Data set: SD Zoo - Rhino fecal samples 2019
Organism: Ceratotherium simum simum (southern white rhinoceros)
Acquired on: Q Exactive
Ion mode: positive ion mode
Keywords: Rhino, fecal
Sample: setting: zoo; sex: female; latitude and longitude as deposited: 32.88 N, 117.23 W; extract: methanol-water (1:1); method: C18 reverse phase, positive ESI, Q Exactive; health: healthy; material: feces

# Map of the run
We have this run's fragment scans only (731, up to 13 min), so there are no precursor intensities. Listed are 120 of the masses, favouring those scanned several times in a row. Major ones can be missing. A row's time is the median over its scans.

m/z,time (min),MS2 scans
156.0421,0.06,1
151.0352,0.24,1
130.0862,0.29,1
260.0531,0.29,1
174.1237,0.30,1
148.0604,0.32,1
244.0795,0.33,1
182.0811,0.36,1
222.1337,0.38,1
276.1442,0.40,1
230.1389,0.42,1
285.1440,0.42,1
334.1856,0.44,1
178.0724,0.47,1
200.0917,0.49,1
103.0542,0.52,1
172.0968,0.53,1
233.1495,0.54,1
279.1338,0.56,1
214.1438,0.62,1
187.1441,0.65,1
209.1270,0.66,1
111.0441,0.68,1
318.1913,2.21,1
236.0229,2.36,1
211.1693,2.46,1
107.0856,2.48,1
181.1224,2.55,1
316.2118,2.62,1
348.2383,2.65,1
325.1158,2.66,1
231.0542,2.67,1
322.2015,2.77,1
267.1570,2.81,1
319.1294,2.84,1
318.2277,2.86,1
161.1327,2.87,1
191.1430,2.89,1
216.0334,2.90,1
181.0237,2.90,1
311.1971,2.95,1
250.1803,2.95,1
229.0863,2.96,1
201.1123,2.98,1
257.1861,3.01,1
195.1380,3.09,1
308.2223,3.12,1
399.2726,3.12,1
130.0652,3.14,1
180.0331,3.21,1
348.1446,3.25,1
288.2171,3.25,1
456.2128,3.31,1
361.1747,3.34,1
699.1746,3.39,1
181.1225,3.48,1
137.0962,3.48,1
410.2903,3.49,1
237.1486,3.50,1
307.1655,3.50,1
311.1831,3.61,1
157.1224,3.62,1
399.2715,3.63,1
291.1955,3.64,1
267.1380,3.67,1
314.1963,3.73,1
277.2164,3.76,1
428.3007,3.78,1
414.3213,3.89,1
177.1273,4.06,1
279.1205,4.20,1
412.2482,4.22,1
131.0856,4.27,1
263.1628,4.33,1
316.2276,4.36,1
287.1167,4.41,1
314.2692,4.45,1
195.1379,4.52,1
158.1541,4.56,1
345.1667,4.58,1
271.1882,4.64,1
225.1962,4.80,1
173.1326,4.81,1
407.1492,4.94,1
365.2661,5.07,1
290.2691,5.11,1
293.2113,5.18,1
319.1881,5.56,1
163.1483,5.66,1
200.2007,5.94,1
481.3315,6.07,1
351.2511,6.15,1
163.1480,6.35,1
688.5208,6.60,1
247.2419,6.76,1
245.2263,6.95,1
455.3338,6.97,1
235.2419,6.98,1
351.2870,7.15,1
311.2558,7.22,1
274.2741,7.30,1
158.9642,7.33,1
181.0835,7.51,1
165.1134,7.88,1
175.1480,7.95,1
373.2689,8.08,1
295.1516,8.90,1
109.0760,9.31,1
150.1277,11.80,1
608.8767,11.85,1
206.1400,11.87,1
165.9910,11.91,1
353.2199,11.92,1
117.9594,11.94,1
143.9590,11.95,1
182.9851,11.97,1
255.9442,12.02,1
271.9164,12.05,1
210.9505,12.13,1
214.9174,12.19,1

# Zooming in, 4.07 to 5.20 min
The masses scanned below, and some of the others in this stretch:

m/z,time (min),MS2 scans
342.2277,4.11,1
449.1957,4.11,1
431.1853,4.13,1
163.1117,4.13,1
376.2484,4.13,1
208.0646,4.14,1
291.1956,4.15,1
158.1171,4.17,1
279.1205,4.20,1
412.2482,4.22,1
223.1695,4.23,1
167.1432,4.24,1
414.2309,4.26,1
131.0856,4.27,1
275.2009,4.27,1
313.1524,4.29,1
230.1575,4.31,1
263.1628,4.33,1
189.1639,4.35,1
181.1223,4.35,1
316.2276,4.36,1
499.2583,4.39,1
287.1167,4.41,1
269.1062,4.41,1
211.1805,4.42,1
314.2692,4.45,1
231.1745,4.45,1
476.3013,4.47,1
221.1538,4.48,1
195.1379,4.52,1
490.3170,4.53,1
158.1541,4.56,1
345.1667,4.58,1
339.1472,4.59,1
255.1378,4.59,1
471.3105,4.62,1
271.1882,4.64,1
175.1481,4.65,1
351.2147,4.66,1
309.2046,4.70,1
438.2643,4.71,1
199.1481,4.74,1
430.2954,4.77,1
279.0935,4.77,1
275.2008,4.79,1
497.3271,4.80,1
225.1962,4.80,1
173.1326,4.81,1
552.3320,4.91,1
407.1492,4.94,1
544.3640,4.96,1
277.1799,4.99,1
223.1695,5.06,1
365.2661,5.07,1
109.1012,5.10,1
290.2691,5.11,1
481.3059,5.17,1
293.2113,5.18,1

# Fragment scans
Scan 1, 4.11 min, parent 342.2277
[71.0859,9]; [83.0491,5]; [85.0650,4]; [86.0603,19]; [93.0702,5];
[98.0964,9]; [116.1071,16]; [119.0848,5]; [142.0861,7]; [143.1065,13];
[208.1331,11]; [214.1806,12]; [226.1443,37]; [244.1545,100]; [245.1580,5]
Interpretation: Ion formula probably C18H32NO5+. (p = 0.82).
Peak formulas, by exact mass:
71.0859 C5H11+
83.0491 C5H7O+
86.0603 C4H8NO+
93.0702 C7H9+
98.0964 C6H12N+
116.1071 C6H14NO+
119.0848 C9H11+
142.0861 C7H12NO2+
143.1065 C8H15O2+
208.1331 C12H18NO2+
214.1806 C12H24NO2+
226.1443 C12H20NO3+
244.1545 C12H22NO4+

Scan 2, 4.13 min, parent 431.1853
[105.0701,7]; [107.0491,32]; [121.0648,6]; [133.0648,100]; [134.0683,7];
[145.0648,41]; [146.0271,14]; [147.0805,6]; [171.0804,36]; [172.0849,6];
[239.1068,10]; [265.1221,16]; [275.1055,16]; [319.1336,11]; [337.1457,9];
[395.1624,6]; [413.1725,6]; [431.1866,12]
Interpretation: Ion formula C27H27O5+; adduct and structure open. (p = 0.94).
Peak formulas, by exact mass:
105.0701 C8H9+
107.0491 C7H7O+
121.0648 C8H9O+
133.0648 C9H9O+
145.0648 C10H9O+
147.0805 C10H11O+
171.0804 C12H11O+
239.1068 C16H15O2+
265.1221 C18H17O2+
319.1336 C21H19O3+
431.1866 C27H27O5+ precursor

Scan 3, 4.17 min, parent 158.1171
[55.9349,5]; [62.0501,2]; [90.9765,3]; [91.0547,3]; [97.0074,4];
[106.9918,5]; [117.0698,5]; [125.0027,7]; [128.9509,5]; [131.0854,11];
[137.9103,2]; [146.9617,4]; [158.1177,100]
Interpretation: Unassigned.

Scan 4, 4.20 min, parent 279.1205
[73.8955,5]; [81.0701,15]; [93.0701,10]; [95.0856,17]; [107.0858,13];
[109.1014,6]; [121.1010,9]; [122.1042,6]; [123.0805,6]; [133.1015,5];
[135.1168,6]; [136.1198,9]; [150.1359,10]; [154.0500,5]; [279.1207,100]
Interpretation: Ion formula probably C13H20NaO5+. Another ion of the same compound would help confirm this. (p = 0.77).
Peak formulas, by exact mass:
81.0701 C6H9+
93.0701 C7H9+
95.0856 C7H11+
107.0858 C8H11+
109.1014 C8H13+
121.1010 C9H13+
123.0805 C8H11O+
133.1015 C10H13+
135.1168 C10H15+
279.1207 C13H20NaO5+ precursor

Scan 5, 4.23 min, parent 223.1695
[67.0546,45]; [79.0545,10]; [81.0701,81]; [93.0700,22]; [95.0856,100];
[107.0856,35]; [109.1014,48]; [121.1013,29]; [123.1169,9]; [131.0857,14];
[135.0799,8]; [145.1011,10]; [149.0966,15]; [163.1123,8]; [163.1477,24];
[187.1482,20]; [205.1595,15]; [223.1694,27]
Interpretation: Ion formula C14H23O2+; adduct and structure open. (p = 1.00).
Peak formulas, by exact mass:
67.0546 C5H7+
79.0545 C6H7+
81.0701 C6H9+
93.0700 C7H9+
95.0856 C7H11+
107.0856 C8H11+
109.1014 C8H13+
121.1013 C9H13+
123.1169 C9H15+
135.0799 C9H11O+
145.1011 C11H13+
149.0966 C10H13O+
163.1123 C11H15O+
163.1477 C12H19+
187.1482 C14H19+
205.1595 C14H21O+
223.1694 C14H23O2+ precursor

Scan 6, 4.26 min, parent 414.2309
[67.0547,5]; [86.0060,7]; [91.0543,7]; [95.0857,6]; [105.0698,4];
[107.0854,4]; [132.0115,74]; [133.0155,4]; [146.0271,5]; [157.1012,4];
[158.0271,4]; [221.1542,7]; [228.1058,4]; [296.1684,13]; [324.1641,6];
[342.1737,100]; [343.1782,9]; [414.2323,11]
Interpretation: Likely formula C21H35NO5S ([M+H]+, ion C21H36NO5S+). (p = 0.70).
Peak formulas, by exact mass:
67.0547 C5H7+
86.0060 C3H4NS+
91.0543 C7H7+
95.0857 C7H11+
105.0698 C8H9+
107.0854 C8H11+
132.0115 C4H6NO2S+
146.0271 C5H8NO2S+
157.1012 C12H13+
221.1542 C14H21O2+
296.1684 C16H26NO2S+
342.1737 C17H28NO4S+
414.2323 C21H36NO5S+ precursor

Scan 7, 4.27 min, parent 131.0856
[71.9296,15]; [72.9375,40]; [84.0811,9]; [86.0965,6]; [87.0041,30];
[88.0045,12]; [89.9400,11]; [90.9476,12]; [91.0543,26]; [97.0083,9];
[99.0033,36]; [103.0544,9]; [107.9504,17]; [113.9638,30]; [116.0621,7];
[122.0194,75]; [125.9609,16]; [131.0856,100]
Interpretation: Mass differences fit C2H4 to 103.0544. Fragments with one fitting formula: 103.0544 C8H7+, 91.0543 C7H7+. Often a marker: 91.0543 (benzyl or tropylium); isomers are possible.

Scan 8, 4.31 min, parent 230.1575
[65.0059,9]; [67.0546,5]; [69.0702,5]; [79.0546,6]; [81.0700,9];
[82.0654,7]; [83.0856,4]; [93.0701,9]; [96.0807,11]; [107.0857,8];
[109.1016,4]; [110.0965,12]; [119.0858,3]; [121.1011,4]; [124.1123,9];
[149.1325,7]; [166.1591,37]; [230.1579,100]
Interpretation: Likely formula C12H23NOS ([M+H]+, ion C12H24NOS+). (p = 0.91).
Peak formulas, by exact mass:
65.0059 CH5OS+
67.0546 C5H7+
69.0702 C5H9+
79.0546 C6H7+
81.0700 C6H9+
82.0654 C5H8N+
83.0856 C6H11+
93.0701 C7H9+
96.0807 C6H10N+
107.0857 C8H11+
109.1016 C8H13+
110.0965 C7H12N+
119.0858 C9H11+
121.1011 C9H13+
124.1123 C8H14N+
149.1325 C11H17+
166.1591 C11H20N+
230.1579 C12H24NOS+ precursor

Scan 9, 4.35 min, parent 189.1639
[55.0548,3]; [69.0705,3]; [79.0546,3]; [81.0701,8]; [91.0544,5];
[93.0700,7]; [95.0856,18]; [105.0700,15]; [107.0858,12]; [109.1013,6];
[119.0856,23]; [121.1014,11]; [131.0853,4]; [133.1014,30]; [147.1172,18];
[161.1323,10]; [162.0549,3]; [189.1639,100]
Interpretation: Ion formula C14H21+; adduct and structure open. (p = 1.00).
Peak formulas, by exact mass:
55.0548 C4H7+
69.0705 C5H9+
79.0546 C6H7+
81.0701 C6H9+
91.0544 C7H7+
93.0700 C7H9+
95.0856 C7H11+
105.0700 C8H9+
107.0858 C8H11+
109.1013 C8H13+
119.0856 C9H11+
121.1014 C9H13+
131.0853 C10H11+
133.1014 C10H13+
147.1172 C11H15+
161.1323 C12H17+
189.1639 C14H21+ precursor

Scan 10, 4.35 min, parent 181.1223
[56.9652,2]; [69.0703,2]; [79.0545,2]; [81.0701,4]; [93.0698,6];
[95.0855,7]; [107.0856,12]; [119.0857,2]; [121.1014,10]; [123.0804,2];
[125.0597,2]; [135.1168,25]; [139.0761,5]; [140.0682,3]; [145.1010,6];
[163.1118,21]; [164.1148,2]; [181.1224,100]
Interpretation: Putatively Dihydroactinidiolide (C11H16O2, [M+H]+): CC1(C)CCCC2(C)OC(=O)C=C12 Stereochemistry is not determined. Belongs to Organoheterocyclic compounds > Benzofurans.
Peak formulas, by exact mass:
69.0703 C5H9+
79.0545 C6H7+
81.0701 C6H9+
93.0698 C7H9+
95.0855 C7H11+
107.0856 C8H11+
119.0857 C9H11+
121.1014 C9H13+
123.0804 C8H11O+
125.0597 C7H9O2+
135.1168 C10H15+
139.0761 C8H11O2+
145.1010 C11H13+
163.1118 C11H15O+
181.1224 C11H17O2+ precursor

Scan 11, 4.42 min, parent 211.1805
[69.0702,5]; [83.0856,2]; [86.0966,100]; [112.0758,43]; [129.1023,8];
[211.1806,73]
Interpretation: Ion formula C12H23N2O+; adduct and structure open. (p = 1.00).
Peak formulas, by exact mass:
69.0702 C5H9+
86.0966 C5H12N+
112.0758 C6H10NO+
129.1023 C6H13N2O+
211.1806 C12H23N2O+ precursor

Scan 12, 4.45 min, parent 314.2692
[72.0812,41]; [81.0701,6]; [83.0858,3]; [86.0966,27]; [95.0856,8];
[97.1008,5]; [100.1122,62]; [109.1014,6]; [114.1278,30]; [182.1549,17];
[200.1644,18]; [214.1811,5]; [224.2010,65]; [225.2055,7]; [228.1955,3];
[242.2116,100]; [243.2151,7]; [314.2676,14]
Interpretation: Ion formula C18H36NO3+; adduct and structure open. (p = 0.99).
Peak formulas, by exact mass:
72.0812 C4H10N+
81.0701 C6H9+
86.0966 C5H12N+
95.0856 C7H11+
97.1008 C7H13+
100.1122 C6H14N+
109.1014 C8H13+
114.1278 C7H16N+
182.1549 C11H20NO+
200.1644 C11H22NO2+
214.1811 C12H24NO2+
224.2010 C14H26NO+
242.2116 C14H28NO2+
314.2676 C18H36NO3+ precursor

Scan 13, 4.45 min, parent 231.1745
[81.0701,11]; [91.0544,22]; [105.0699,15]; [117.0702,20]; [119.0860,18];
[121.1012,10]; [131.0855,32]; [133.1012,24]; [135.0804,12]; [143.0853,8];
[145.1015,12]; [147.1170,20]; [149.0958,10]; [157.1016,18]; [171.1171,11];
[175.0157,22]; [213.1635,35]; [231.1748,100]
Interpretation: Ion formula C16H23O+; adduct and structure open. (p = 1.00).
Peak formulas, by exact mass:
81.0701 C6H9+
91.0544 C7H7+
105.0699 C8H9+
117.0702 C9H9+
119.0860 C9H11+
121.1012 C9H13+
131.0855 C10H11+
133.1012 C10H13+
135.0804 C9H11O+
143.0853 C11H11+
145.1015 C11H13+
147.1170 C11H15+
149.0958 C10H13O+
157.1016 C12H13+
171.1171 C13H15+
213.1635 C16H21+
231.1748 C16H23O+ precursor

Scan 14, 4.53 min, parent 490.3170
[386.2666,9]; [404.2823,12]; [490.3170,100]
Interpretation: Ion formula probably C28H44NO6+. This scan alone may not settle the call.

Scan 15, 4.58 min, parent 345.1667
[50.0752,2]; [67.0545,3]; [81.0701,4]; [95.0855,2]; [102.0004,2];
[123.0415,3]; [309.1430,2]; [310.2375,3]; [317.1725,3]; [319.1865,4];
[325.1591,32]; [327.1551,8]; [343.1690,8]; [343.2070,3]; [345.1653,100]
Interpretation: Fragments with one fitting formula: 95.0855 C7H11+, 81.0701 C6H9+, 67.0545 C5H7+.

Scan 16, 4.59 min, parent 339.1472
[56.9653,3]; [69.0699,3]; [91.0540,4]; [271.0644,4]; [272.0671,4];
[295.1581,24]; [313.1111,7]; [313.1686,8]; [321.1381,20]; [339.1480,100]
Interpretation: Mass differences fit CO2 to 295.1581. Fragments with one fitting formula: 91.0540 C7H7+, 69.0699 C5H9+. Often a marker: 91.0540 (benzyl or tropylium); isomers are possible.

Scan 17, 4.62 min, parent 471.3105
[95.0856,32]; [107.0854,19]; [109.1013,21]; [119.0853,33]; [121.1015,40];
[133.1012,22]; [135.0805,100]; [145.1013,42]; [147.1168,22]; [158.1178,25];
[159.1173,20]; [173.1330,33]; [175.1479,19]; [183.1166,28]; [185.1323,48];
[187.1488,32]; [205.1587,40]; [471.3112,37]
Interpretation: Ion formula C29H43O5+; adduct and structure open. (p = 0.93).
Peak formulas, by exact mass:
95.0856 C7H11+
107.0854 C8H11+
109.1013 C8H13+
119.0853 C9H11+
121.1015 C9H13+
133.1012 C10H13+
135.0805 C9H11O+
145.1013 C11H13+
147.1168 C11H15+
159.1173 C12H15+
173.1330 C13H17+
175.1479 C13H19+
183.1166 C14H15+
185.1323 C14H17+
187.1488 C14H19+
205.1587 C14H21O+
471.3112 C29H43O5+ precursor

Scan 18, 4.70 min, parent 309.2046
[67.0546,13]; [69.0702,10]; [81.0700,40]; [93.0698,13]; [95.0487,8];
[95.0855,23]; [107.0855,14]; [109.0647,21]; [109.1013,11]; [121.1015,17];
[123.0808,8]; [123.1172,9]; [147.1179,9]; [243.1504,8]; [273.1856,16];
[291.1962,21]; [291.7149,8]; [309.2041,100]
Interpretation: Fragments with one fitting formula: 123.1172 C9H15+, 123.0808 C8H11O+, 121.1015 C9H13+, 109.1013 C8H13+, 109.0647 C7H9O+, 107.0855 C8H11+, 95.0855 C7H11+, 95.0487 C6H7O+, 93.0698 C7H9+, 81.0700 C6H9+, 69.0702 C5H9+, 67.0546 C5H7+.

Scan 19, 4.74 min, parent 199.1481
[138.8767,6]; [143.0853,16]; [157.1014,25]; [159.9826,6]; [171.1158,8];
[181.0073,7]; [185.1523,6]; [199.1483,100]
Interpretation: Ion formula C15H19+; adduct and structure open. This scan alone may not settle the call. (p = 0.98).
Peak formulas, by exact mass:
143.0853 C11H11+
157.1014 C12H13+
199.1483 C15H19+ precursor

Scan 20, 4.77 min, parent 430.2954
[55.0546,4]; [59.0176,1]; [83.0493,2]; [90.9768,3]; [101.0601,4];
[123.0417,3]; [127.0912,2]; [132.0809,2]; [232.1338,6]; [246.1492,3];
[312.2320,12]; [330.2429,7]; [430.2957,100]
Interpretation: Ion formula probably C26H40NO4+. This scan alone may not settle the call. (p = 0.85).
Peak formulas, by exact mass:
55.0546 C4H7+
83.0493 C5H7O+
101.0601 C5H9O2+
132.0809 C9H10N+
232.1338 C14H18NO2+
246.1492 C15H20NO2+
312.2320 C21H30NO+
330.2429 C21H32NO2+
430.2957 C26H40NO4+ precursor

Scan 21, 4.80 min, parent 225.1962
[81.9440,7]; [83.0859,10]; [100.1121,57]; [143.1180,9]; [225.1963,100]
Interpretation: [M+H]+ of C13H24N2O: Dicyclohexylurea, O=C(NC1CCCCC1)NC1CCCCC1. (p = 0.98). Class: Organic carbonic acids and derivatives.
Candidates for C13H24N2O [M+H]+, with the chance of each:
Dicyclohexylurea, O=C(NC1CCCCC1)NC1CCCCC1 (98%)
none of these (2%)
Peak formulas, by exact mass:
83.0859 C6H11+ from *C1CCCCC1
100.1121 C6H14N+ from *NC1CCCCC1
143.1180 C7H15N2O+ from *NC(=O)NC1CCCCC1
225.1963 C13H25N2O+ precursor

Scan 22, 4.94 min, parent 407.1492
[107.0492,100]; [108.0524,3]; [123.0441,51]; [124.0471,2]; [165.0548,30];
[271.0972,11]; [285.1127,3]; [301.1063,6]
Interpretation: Ion formula probably C24H23O6+. (p = 0.78).
Peak formulas, by exact mass:
107.0492 C7H7O+
123.0441 C7H7O2+
165.0548 C9H9O3+
271.0972 C16H15O4+
301.1063 C17H17O5+

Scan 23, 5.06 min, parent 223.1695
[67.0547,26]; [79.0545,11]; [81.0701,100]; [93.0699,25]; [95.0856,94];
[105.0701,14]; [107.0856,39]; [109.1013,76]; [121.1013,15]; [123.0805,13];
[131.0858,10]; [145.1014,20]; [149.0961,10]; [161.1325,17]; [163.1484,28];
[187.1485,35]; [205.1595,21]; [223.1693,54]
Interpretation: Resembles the [M+H-H2O]+ spectrum of 5-hydroxyculmorin (CC1(C)C(O)CCC2(C)C3C(O)CC2(C)C(O)C31, m/z 237.1849); the precursor differs by -CH2. Ion formula C14H23O2+. Treat the relationship as a lead only.
Peak formulas, by exact mass:
67.0547 C5H7+
79.0545 C6H7+
81.0701 C6H9+
93.0699 C7H9+
95.0856 C7H11+
105.0701 C8H9+
107.0856 C8H11+
109.1013 C8H13+
121.1013 C9H13+
123.0805 C8H11O+
145.1014 C11H13+
149.0961 C10H13O+
161.1325 C12H17+
163.1484 C12H19+
187.1485 C14H19+
205.1595 C14H21O+
223.1693 C14H23O2+ precursor

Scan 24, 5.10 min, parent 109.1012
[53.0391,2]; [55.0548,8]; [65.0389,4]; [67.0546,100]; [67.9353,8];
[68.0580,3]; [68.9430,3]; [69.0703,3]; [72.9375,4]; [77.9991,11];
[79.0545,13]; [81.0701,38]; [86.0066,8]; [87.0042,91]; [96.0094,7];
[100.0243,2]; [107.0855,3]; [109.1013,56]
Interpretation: Ion formula C8H13+; adduct and structure open. (p = 1.00).
Peak formulas, by exact mass:
55.0548 C4H7+
67.0546 C5H7+
79.0545 C6H7+
81.0701 C6H9+
109.1013 C8H13+ precursor

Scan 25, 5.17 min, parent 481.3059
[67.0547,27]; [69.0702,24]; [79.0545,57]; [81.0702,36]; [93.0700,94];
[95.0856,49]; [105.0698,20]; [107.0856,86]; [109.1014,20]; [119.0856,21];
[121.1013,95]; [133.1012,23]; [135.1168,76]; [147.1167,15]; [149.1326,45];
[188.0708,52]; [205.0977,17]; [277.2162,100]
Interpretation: Ion formula probably C29H41N2O4+. (p = 0.76).
Peak formulas, by exact mass:
67.0547 C5H7+
69.0702 C5H9+
79.0545 C6H7+
81.0702 C6H9+
93.0700 C7H9+
95.0856 C7H11+
105.0698 C8H9+
107.0856 C8H11+
109.1014 C8H13+
119.0856 C9H11+
121.1013 C9H13+
133.1012 C10H13+
135.1168 C10H15+
147.1167 C11H15+
149.1326 C11H17+
188.0708 C11H10NO2+
205.0977 C11H13N2O2+
277.2162 C18H29O2+

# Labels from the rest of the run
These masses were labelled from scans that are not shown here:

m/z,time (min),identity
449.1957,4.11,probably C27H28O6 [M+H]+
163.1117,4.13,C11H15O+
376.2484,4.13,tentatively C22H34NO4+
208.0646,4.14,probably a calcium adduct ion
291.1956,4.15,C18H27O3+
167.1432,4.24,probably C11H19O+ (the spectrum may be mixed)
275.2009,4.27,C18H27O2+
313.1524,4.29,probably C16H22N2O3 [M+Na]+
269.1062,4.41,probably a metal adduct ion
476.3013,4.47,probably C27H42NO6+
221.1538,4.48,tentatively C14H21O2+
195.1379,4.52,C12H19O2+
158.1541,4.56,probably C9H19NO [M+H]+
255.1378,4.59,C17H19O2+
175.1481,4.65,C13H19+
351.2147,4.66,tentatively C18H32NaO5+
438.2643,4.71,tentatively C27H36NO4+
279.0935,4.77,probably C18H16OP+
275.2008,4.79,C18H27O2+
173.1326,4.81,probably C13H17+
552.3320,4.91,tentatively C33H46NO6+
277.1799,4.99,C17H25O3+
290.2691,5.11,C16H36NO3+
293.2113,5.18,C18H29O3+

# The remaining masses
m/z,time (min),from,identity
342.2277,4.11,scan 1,tentatively C18H32NO5+
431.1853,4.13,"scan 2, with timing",probably [M+H-H2O]+ of the molecule that gives 449.1957 (C27H28O6)
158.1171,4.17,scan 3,unassigned
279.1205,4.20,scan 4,tentatively C13H20NaO5+
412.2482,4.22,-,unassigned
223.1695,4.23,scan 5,C14H23O2+
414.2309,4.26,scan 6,probably C21H35NO5S [M+H]+
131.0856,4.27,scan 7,unassigned
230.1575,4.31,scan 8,probably C12H23NOS [M+H]+
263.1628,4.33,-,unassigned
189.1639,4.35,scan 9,C14H21+
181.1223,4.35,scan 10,"putatively Dihydroactinidiolide, C11H16O2 [M+H]+"
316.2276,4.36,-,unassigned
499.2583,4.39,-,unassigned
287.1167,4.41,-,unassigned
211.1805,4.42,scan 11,C12H23N2O+
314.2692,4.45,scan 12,C18H36NO3+
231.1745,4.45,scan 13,C16H23O+
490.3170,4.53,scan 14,tentatively C28H44NO6+
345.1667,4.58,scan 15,unassigned
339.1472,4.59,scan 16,unassigned
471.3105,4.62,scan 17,C29H43O5+
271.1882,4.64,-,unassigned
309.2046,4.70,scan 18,unassigned
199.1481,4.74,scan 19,probably C15H19+
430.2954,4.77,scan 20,tentatively C26H40NO4+
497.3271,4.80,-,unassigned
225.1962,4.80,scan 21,"Dicyclohexylurea, C13H24N2O [M+H]+, usually a lab contaminant"
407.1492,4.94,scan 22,tentatively C24H23O6+
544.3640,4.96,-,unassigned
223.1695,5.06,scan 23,C14H23O2+
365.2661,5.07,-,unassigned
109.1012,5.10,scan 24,C8H13+
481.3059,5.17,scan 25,tentatively C29H41N2O4+

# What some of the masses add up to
- At 4.11 min, 2 masses probably come from one molecule, C27H28O6: 449.1957 [M+H]+ and 431.1853 [M+H-H2O]+.